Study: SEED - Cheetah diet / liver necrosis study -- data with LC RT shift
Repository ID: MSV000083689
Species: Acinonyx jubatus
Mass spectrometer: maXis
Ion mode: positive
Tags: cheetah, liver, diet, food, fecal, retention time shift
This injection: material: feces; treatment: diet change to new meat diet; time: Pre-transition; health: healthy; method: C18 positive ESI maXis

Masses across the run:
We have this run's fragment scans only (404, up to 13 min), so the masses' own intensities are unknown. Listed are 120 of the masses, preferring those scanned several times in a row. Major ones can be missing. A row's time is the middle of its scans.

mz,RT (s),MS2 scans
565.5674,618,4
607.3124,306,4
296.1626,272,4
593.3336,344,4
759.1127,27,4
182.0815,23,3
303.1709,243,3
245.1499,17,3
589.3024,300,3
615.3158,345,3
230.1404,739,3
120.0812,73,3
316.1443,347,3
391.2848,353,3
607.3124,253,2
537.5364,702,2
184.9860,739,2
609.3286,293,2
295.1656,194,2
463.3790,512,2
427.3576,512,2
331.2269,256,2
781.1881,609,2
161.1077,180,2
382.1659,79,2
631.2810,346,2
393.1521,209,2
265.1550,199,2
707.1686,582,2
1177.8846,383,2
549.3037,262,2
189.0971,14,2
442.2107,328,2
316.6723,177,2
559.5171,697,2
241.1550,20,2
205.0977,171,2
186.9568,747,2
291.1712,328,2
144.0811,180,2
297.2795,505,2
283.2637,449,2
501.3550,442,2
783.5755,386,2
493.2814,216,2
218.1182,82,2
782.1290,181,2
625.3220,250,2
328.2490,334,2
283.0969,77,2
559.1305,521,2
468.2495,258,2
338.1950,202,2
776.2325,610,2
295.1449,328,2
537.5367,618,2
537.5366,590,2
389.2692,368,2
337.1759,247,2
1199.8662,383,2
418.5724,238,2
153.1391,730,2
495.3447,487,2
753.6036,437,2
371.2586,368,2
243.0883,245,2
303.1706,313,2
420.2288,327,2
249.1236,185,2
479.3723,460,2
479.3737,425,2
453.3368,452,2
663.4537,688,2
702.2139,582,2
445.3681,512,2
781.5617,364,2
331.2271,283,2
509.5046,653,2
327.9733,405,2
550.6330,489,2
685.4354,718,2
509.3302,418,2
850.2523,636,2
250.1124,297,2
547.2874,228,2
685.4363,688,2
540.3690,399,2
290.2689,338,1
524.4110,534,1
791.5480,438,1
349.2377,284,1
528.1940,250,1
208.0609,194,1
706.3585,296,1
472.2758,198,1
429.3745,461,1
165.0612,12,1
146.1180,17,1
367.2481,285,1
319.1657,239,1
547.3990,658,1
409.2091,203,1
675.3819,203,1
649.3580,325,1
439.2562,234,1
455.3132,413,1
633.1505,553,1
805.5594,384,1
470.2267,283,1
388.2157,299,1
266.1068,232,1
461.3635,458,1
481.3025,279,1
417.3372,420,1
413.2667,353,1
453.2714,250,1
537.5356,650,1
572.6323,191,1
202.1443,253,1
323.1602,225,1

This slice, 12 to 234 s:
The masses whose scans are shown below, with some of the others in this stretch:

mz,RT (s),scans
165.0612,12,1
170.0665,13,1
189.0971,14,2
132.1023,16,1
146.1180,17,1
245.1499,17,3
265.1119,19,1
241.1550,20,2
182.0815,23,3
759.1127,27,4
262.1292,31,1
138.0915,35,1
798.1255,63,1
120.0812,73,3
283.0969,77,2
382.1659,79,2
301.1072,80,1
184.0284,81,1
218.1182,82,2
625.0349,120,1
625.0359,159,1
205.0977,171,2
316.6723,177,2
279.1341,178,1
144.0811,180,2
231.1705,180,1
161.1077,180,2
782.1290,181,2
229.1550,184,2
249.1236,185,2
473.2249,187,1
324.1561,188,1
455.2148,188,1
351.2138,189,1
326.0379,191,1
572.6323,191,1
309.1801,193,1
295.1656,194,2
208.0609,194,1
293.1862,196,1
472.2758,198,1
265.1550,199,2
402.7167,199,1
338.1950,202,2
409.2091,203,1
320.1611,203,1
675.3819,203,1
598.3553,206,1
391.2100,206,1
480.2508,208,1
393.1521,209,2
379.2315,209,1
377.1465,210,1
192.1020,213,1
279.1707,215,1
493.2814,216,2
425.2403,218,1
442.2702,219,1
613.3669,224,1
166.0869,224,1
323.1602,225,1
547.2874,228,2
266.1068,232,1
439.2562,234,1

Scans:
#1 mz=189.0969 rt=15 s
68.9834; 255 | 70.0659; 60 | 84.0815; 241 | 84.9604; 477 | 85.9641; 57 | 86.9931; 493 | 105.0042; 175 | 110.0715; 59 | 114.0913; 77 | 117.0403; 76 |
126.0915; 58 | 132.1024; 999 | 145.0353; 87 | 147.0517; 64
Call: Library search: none. No confident formula. Fragments with one fitting formula: 110.0715 C5H8N3+.

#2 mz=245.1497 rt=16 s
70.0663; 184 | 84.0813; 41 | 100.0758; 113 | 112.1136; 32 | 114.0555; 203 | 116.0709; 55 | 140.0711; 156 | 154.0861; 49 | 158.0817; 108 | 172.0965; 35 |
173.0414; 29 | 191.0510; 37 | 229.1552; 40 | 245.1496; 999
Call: Likely formula C11H21N2O4 ([M]+, ion C11H21N2O4+). Class: Carboxylic acids and derivatives.
Structure candidates for C11H21N2O4 [M]+, most likely first:
- C[N+](C)(C)C(CO)C(=O)N1CCCC1C(=O)O (in silico) 18%
- other 82%
Peaks:
- m/z 70.0663 C4H8N+
- m/z 84.0813 C5H10N+
- m/z 100.0758 C5H10NO+
- m/z 114.0555 C5H8NO2+
- m/z 116.0709 C5H10NO2+
- m/z 140.0711 C7H10NO2+
- m/z 154.0861 C8H12NO2+ (loss of C3H9NO2)
- m/z 158.0817 C7H12NO3+ (loss of C4H9NO)
- m/z 172.0965 C8H14NO3+ (loss of C3H7NO)
- m/z 245.1496 C11H21N2O4+ (precursor)

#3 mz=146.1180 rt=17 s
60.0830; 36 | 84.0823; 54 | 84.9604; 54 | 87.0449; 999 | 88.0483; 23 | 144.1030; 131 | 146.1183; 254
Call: [M]+ of C7H16NO2; best candidate, uncertain: Acetylcholine, CC(=O)OCC[N+](C)(C)C.
Structure candidates for C7H16NO2 [M]+, most likely first:
- Acetylcholine, CC(=O)OCC[N+](C)(C)C 57%
- Deoxycarnitine, C[N+](C)(C)CCCC(=O)O 9%
- other 34%
Peaks:
- m/z 87.0449 C4H7O2+ (loss of C3H9N)
- m/z 146.1183 C7H16NO2+ (precursor)

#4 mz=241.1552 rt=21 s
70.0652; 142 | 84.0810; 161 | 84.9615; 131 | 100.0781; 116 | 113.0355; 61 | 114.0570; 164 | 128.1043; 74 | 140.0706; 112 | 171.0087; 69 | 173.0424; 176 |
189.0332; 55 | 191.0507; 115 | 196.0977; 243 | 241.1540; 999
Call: Ion formula probably C12H21N2O3+.

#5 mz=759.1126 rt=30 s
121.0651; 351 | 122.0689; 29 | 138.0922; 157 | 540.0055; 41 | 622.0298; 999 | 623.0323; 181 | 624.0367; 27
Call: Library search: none. No confident formula. Fragments with one fitting formula: 138.0922 C8H12NO+, 121.0651 C8H9O+.

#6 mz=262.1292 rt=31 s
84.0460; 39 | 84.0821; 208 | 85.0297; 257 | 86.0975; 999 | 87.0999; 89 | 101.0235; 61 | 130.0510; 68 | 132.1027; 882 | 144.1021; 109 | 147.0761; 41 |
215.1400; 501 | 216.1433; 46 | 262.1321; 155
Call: A weak lead: CAR 4:1;O2, C11H19NO6, [M+H]+. This scan alone may not settle the call.
Peaks:
- m/z 86.0975 C5H12N+
- m/z 101.0235 C4H5O3+
- m/z 130.0510 C5H8NO3+
- m/z 132.1027 C6H14NO2+
- m/z 144.1021 C7H14NO2+
- m/z 262.1321 C11H20NO6+ (precursor)

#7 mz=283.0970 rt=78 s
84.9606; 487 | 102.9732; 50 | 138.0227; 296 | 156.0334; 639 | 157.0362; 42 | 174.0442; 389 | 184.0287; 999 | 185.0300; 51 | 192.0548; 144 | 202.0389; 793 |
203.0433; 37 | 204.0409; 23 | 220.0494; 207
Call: Reads as calcium adduct ion (CaC11H19N2O4+).

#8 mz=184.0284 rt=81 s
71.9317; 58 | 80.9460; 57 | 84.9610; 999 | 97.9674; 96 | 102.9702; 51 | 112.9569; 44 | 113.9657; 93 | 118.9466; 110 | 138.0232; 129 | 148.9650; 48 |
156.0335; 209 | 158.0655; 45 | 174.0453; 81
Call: Likely inorganic or metal-containing ion.

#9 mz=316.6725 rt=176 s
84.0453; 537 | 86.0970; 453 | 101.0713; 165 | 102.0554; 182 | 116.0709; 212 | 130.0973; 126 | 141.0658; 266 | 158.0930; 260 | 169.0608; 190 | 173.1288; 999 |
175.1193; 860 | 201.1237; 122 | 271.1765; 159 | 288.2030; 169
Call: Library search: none. No confident formula. Fragments with one fitting formula: 116.0709 C5H10NO2+, 102.0554 C4H8NO2+, 101.0713 C4H9N2O+, 86.0970 C5H12N+.

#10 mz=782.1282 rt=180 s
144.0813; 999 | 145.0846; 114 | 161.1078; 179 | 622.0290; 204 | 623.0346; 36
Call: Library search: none. No confident formula. Fragments with one fitting formula: 161.1078 C10H13N2+, 144.0813 C10H10N+.

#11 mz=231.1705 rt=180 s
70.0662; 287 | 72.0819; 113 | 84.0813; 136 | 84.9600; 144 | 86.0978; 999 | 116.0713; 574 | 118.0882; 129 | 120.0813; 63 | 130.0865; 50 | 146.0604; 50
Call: Ion formula C11H23N2O3+; adduct and structure open. This scan alone may not settle the call.

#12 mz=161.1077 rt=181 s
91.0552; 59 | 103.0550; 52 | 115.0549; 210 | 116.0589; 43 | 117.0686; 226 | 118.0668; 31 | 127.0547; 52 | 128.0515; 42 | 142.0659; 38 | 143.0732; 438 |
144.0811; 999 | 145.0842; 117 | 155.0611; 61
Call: Likely Tryptamine, NCCc1c[nH]c2ccccc12 (C10H12N2, [M+H]+).
Structure candidates for C10H12N2 [M+H]+, most likely first:
- Tryptamine, NCCc1c[nH]c2ccccc12 83%
- other 17%
Peaks:
- m/z 91.0552 C7H7+ (loss of C3H6N2)
- m/z 103.0550 C8H7+ (loss of C2H6N2)
- m/z 115.0549 C9H7+ (loss of CH6N2)
- m/z 143.0732 C10H9N+•
- m/z 144.0811 C10H10N+ (loss of NH3)

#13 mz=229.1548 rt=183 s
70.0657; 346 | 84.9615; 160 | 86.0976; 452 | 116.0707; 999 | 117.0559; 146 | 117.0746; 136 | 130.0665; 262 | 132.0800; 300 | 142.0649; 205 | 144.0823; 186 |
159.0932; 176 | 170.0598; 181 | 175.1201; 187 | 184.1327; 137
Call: Tentatively H-Ile-Pro-OH, CCC(C)C(N)C(=O)N1CCCC1C(=O)O or a related isomer (C11H20N2O3, [M+H]+). Class: Carboxylic acids and derivatives.
Structure candidates for C11H20N2O3 [M+H]+, most likely first:
- H-Ile-Pro-OH, CCC(C)C(N)C(=O)N1CCCC1C(=O)O 24%
- Leucylproline, CC(C)CC(N)C(=O)N1CCCC1C(=O)O 12%
- other 64%
Peaks:
- m/z 70.0657 C4H8N+
- m/z 86.0976 C5H12N+
- m/z 116.0707 C5H10NO2+
- m/z 117.0559 C5H9O3+

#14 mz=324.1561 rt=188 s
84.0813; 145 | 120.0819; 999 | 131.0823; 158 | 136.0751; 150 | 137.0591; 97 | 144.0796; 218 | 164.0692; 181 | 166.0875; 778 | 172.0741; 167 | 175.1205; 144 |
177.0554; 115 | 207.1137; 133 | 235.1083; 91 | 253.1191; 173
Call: [M+H]+ of C15H21N3O5; probably Ala-Ser-Phe, CC(N)C(=O)NC(CO)C(=O)NC(Cc1ccccc1)C(=O)O or a near isomer.
Peaks:
- m/z 84.0813 C5H10N+
- m/z 120.0819 C8H10N+
- m/z 131.0823 C5H11N2O2+
- m/z 166.0875 C9H12NO2+
- m/z 177.0554 C10H9O3+
- m/z 207.1137 C11H15N2O2+
- m/z 235.1083 C12H15N2O3+ (loss of C3H7NO2)
- m/z 253.1191 C12H17N2O4+ (loss of C3H5NO)

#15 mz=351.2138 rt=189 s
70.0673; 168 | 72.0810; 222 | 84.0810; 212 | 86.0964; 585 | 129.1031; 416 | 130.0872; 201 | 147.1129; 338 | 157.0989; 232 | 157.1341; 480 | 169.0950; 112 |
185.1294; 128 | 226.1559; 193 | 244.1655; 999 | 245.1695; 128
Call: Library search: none. No confident formula. Fragments with one fitting formula: 157.1341 C8H17N2O+, 147.1129 C6H15N2O2+, 129.1031 C6H13N2O+, 86.0964 C5H12N+, 84.0810 C5H10N+, 72.0810 C4H10N+.

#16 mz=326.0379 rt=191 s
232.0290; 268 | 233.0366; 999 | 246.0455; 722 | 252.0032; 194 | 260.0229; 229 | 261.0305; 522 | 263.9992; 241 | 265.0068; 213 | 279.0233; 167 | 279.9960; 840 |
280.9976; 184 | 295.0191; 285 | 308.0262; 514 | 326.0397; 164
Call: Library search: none. No confident formula. Neutral losses: C2H6O to 279.9960.

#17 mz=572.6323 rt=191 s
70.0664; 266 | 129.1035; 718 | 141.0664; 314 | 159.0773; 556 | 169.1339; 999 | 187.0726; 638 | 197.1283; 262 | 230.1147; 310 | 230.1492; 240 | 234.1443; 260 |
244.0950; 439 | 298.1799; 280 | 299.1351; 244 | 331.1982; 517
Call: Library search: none. No confident formula. Fragments with one fitting formula: 169.1339 C9H17N2O+, 159.0773 C6H11N2O3+, 141.0664 C6H9N2O2+.

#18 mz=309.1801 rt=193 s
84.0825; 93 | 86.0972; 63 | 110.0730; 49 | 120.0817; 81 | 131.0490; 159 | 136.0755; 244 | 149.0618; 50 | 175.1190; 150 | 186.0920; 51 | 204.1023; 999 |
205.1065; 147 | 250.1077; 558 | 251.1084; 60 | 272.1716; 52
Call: Likely formula C16H25N2O4 ([M]+, ion C16H25N2O4+).
Structure candidates for C16H25N2O4 [M]+, most likely first:
- C[N+](C)(C)CC(O)CC(=O)NC(Cc1ccccc1)C(=O)O (in silico) 21%
- other 79%
Peaks:
- m/z 86.0972 C5H12N+
- m/z 120.0817 C8H10N+
- m/z 131.0490 C9H7O+
- m/z 136.0755 C8H10NO+
- m/z 204.1023 C12H14NO2+
- m/z 250.1077 C13H16NO4+ (loss of C3H9N)

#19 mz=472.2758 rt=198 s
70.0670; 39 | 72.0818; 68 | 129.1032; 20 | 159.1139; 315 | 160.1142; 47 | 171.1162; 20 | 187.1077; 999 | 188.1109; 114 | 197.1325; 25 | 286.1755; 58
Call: Ion formula probably C21H38N5O7+.
Peaks:
- m/z 72.0818 C4H10N+
- m/z 159.1139 C7H15N2O2+
- m/z 187.1077 C8H15N2O3+

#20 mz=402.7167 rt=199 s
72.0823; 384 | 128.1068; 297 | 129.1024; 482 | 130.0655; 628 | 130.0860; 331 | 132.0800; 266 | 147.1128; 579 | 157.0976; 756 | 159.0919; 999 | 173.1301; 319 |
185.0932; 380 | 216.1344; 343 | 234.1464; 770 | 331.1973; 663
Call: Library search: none. No confident formula. Fragments with one fitting formula: 159.0919 C10H11N2+, 157.0976 C7H13N2O2+, 147.1128 C6H15N2O2+, 130.0655 C9H8N+, 129.1024 C6H13N2O+.

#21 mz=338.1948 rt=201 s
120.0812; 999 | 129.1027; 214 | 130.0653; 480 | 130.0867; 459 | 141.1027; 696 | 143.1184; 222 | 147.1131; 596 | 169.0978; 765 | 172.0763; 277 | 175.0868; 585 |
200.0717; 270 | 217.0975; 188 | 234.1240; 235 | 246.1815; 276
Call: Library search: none. No confident formula. Fragments with one fitting formula: 147.1131 C6H15N2O2+, 143.1184 C7H15N2O+, 141.1027 C7H13N2O+, 130.0867 C6H12NO2+, 130.0653 C9H8N+, 129.1027 C6H13N2O+, 120.0812 C8H10N+.

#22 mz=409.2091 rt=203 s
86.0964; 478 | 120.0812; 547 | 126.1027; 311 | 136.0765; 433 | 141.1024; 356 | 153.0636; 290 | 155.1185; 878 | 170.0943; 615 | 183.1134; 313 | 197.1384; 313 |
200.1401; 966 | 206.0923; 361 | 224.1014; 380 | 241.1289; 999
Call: Ion formula C19H29N4O6+; adduct and structure open. This scan alone may not settle the call.
Peaks:
- m/z 86.0964 C5H12N+
- m/z 120.0812 C8H10N+
- m/z 126.1027 C6H12N3+
- m/z 136.0765 C8H10NO+
- m/z 141.1024 C7H13N2O+
- m/z 155.1185 C8H15N2O+
- m/z 183.1134 C9H15N2O2+
- m/z 200.1401 C9H18N3O2+
- m/z 206.0923 C10H12N3O2+

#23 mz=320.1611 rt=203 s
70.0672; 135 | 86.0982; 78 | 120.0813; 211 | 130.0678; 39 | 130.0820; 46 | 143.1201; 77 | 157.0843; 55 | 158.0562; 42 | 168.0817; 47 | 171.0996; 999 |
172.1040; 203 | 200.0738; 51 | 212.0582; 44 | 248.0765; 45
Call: Ion formula C16H22N3O4+; adduct and structure open. This scan alone may not settle the call.

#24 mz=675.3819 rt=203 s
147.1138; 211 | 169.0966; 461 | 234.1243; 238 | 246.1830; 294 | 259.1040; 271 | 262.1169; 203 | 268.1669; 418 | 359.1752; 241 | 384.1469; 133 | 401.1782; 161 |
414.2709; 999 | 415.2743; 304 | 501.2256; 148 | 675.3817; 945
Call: Likely formula C32H50N8O8 ([M+H]+, ion C32H51N8O8+). This scan alone may not settle the call.
Structure candidates for C32H50N8O8 [M+H]+, most likely first:
- CC(NC(=O)C1CCCN1C(=O)C(Cc1ccccc1)NC(=O)C(N)CC(N)=O)C(=O)NC(C(=O)NC(CCCCN)C(=O)O)C(C)C (in silico) 17%
- other 83%
Peaks:
- m/z 147.1138 C6H15N2O2+
- m/z 169.0966 C6H11N5O+•
- m/z 234.1243 C12H16N3O2+
- m/z 259.1040 C9H15N4O5+
- m/z 268.1669 C13H22N3O3+
- m/z 401.1782 C15H25N6O7+
- m/z 501.2256 C26H33N2O8+
- m/z 675.3817 C32H51N8O8+ (precursor)

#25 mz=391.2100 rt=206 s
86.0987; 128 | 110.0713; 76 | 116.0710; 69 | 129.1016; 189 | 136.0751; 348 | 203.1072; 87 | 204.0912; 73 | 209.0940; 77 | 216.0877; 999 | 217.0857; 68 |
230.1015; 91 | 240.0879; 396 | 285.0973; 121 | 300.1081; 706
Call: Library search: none. No confident formula. Fragments with one fitting formula: 116.0710 C5H10NO2+, 110.0713 C5H8N3+.

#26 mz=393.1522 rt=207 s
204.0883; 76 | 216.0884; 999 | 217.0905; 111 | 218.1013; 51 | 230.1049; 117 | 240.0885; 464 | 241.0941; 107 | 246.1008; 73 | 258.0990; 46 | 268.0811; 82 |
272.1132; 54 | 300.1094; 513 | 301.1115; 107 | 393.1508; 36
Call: [M+H]+ of C16H20N6O6; best candidate, uncertain: COC(=O)NC(C(=O)OC)C(O)Cc1c(C)nc2n(C)c3nc[nH]c3c(=O)n12.
Structure candidates for C16H20N6O6 [M+H]+, most likely first:
- COC(=O)NC(C(=O)OC)C(O)Cc1c(C)nc2n(C)c3nc[nH]c3c(=O)n12 66%
- COC(=O)NC(CC(O)c1c(C)nc2n(C)c3nc[nH]c3c(=O)n12)C(=O)OC (in silico) 3%
- other 31%
Peaks:
- m/z 204.0883 C9H10N5O+
- m/z 216.0884 C10H10N5O+
- m/z 230.1049 C11H12N5O+
- m/z 240.0885 C12H10N5O+
- m/z 258.0990 C12H12N5O2+
- m/z 272.1132 C12H18NO6+
- m/z 300.1094 C14H14N5O3+ (loss of C2H7NO3)
- m/z 393.1508 C16H21N6O6+ (precursor)

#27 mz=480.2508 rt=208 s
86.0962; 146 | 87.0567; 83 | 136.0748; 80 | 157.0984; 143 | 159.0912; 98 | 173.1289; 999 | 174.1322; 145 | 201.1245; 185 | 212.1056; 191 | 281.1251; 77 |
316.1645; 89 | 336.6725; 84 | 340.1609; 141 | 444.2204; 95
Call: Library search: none. No confident formula. Fragments with one fitting formula: 173.1289 C8H17N2O2+, 86.0962 C5H12N+.

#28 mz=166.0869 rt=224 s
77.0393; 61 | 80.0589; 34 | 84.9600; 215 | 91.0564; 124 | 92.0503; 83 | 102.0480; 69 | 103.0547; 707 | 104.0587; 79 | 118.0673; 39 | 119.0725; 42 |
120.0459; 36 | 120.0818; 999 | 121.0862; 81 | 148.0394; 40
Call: [M+H]+ of C9H11NO2; best candidate, uncertain: Phenylalanine, NC(Cc1ccccc1)C(=O)O. Class: Carboxylic acids and derivatives.
Structure candidates for C9H11NO2 [M+H]+, most likely first:
- Phenylalanine, NC(Cc1ccccc1)C(=O)O 66%
- other 34%
Peaks:
- m/z 77.0393 C6H5+ (loss of C3H7NO2)
- m/z 92.0503 C6H6N+ (loss of C3H6O2)
- m/z 103.0547 C8H7+ (loss of CH5NO2)
- m/z 120.0818 C8H10N+ (loss of CH2O2)

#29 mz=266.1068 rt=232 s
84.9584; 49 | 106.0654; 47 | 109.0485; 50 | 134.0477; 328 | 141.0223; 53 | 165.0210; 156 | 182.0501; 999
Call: Likely CSc1nc(NCC=C(C)CO)c2[nH]cnc2n1 (C11H15N5OS, [M+H]+). Class: Imidazopyrimidines.
Structure candidates for C11H15N5OS [M+H]+, most likely first:
- CSc1nc(NCC=C(C)CO)c2[nH]cnc2n1 71%
- other 29%
Peaks:
- m/z 106.0654 C7H8N+
- m/z 134.0477 C7H6N2O+•
- m/z 182.0501 C6H8N5S+ from *Nc1nc(SC)nc2nc[nH]c12

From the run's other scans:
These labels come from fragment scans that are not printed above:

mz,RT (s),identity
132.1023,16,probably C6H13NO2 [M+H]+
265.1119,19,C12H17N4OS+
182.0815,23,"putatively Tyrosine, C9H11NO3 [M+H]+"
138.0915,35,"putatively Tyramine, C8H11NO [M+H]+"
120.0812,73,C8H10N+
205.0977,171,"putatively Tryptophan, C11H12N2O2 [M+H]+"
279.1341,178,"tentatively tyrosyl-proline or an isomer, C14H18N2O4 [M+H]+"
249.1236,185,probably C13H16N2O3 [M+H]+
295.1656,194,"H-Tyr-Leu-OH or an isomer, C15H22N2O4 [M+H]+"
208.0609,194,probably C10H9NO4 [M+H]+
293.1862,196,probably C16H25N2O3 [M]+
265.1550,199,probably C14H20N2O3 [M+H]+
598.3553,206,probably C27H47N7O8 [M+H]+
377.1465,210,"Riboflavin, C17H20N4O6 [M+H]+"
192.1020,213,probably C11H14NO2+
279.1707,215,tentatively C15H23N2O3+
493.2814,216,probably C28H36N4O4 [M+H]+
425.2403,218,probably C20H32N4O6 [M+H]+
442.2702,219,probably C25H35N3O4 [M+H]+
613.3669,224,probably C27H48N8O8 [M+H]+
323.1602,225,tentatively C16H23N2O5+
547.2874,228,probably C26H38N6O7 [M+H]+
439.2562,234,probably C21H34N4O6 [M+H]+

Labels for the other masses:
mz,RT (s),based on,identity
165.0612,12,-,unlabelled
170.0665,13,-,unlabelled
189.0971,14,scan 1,unlabelled
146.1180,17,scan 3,"tentatively Acetylcholine, C7H16NO2 [M]+"
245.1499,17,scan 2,probably C11H21N2O4 [M]+
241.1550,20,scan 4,tentatively C12H21N2O3+
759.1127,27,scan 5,unlabelled
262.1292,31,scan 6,"tentatively CAR 4:1;O2, C11H19NO6 [M+H]+"
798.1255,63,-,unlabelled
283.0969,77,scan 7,probably a calcium adduct ion
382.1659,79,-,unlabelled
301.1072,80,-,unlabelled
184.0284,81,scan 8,probably an inorganic or metal-containing ion
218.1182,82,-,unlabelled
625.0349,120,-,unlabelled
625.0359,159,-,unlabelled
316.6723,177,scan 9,unlabelled
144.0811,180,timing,probably [M+H-NH3]+ of the molecule that gives 161.1077 (likely Tryptamine)
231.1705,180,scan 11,probably C11H23N2O3+
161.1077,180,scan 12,"likely Tryptamine, C10H12N2 [M+H]+"
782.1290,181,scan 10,unlabelled
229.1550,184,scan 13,"tentatively H-Ile-Pro-OH or an isomer, C11H20N2O3 [M+H]+"
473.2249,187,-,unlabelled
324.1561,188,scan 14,"likely Ala-Ser-Phe or an isomer, C15H21N3O5 [M+H]+"
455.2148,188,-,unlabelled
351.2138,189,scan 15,unlabelled
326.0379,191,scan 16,unlabelled
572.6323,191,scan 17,unlabelled
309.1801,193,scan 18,probably C16H25N2O4 [M]+
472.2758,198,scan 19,tentatively C21H38N5O7+
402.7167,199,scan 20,unlabelled
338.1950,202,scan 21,unlabelled
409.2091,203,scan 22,probably C19H29N4O6+
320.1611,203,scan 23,probably C16H22N3O4+
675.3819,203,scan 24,probably C32H50N8O8 [M+H]+
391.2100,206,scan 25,unlabelled
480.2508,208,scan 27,unlabelled
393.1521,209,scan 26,"tentatively COC(=O)NC(C(=O)OC)C(O)Cc1c(C)nc2n(C)c3nc[nH]c3c(=O)n12, C16H20N6O6 [M+H]+"
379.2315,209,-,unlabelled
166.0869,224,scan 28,"tentatively Phenylalanine, C9H11NO2 [M+H]+"
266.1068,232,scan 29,"likely CSc1nc(NCC=C(C)CO)c2[nH]cnc2n1, C11H15N5OS [M+H]+"

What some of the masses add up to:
- At 180 s, 2 masses probably come from one molecule, likely Tryptamine (C10H12N2): 161.1077 [M+H]+ and 144.0811 [M+H-NH3]+.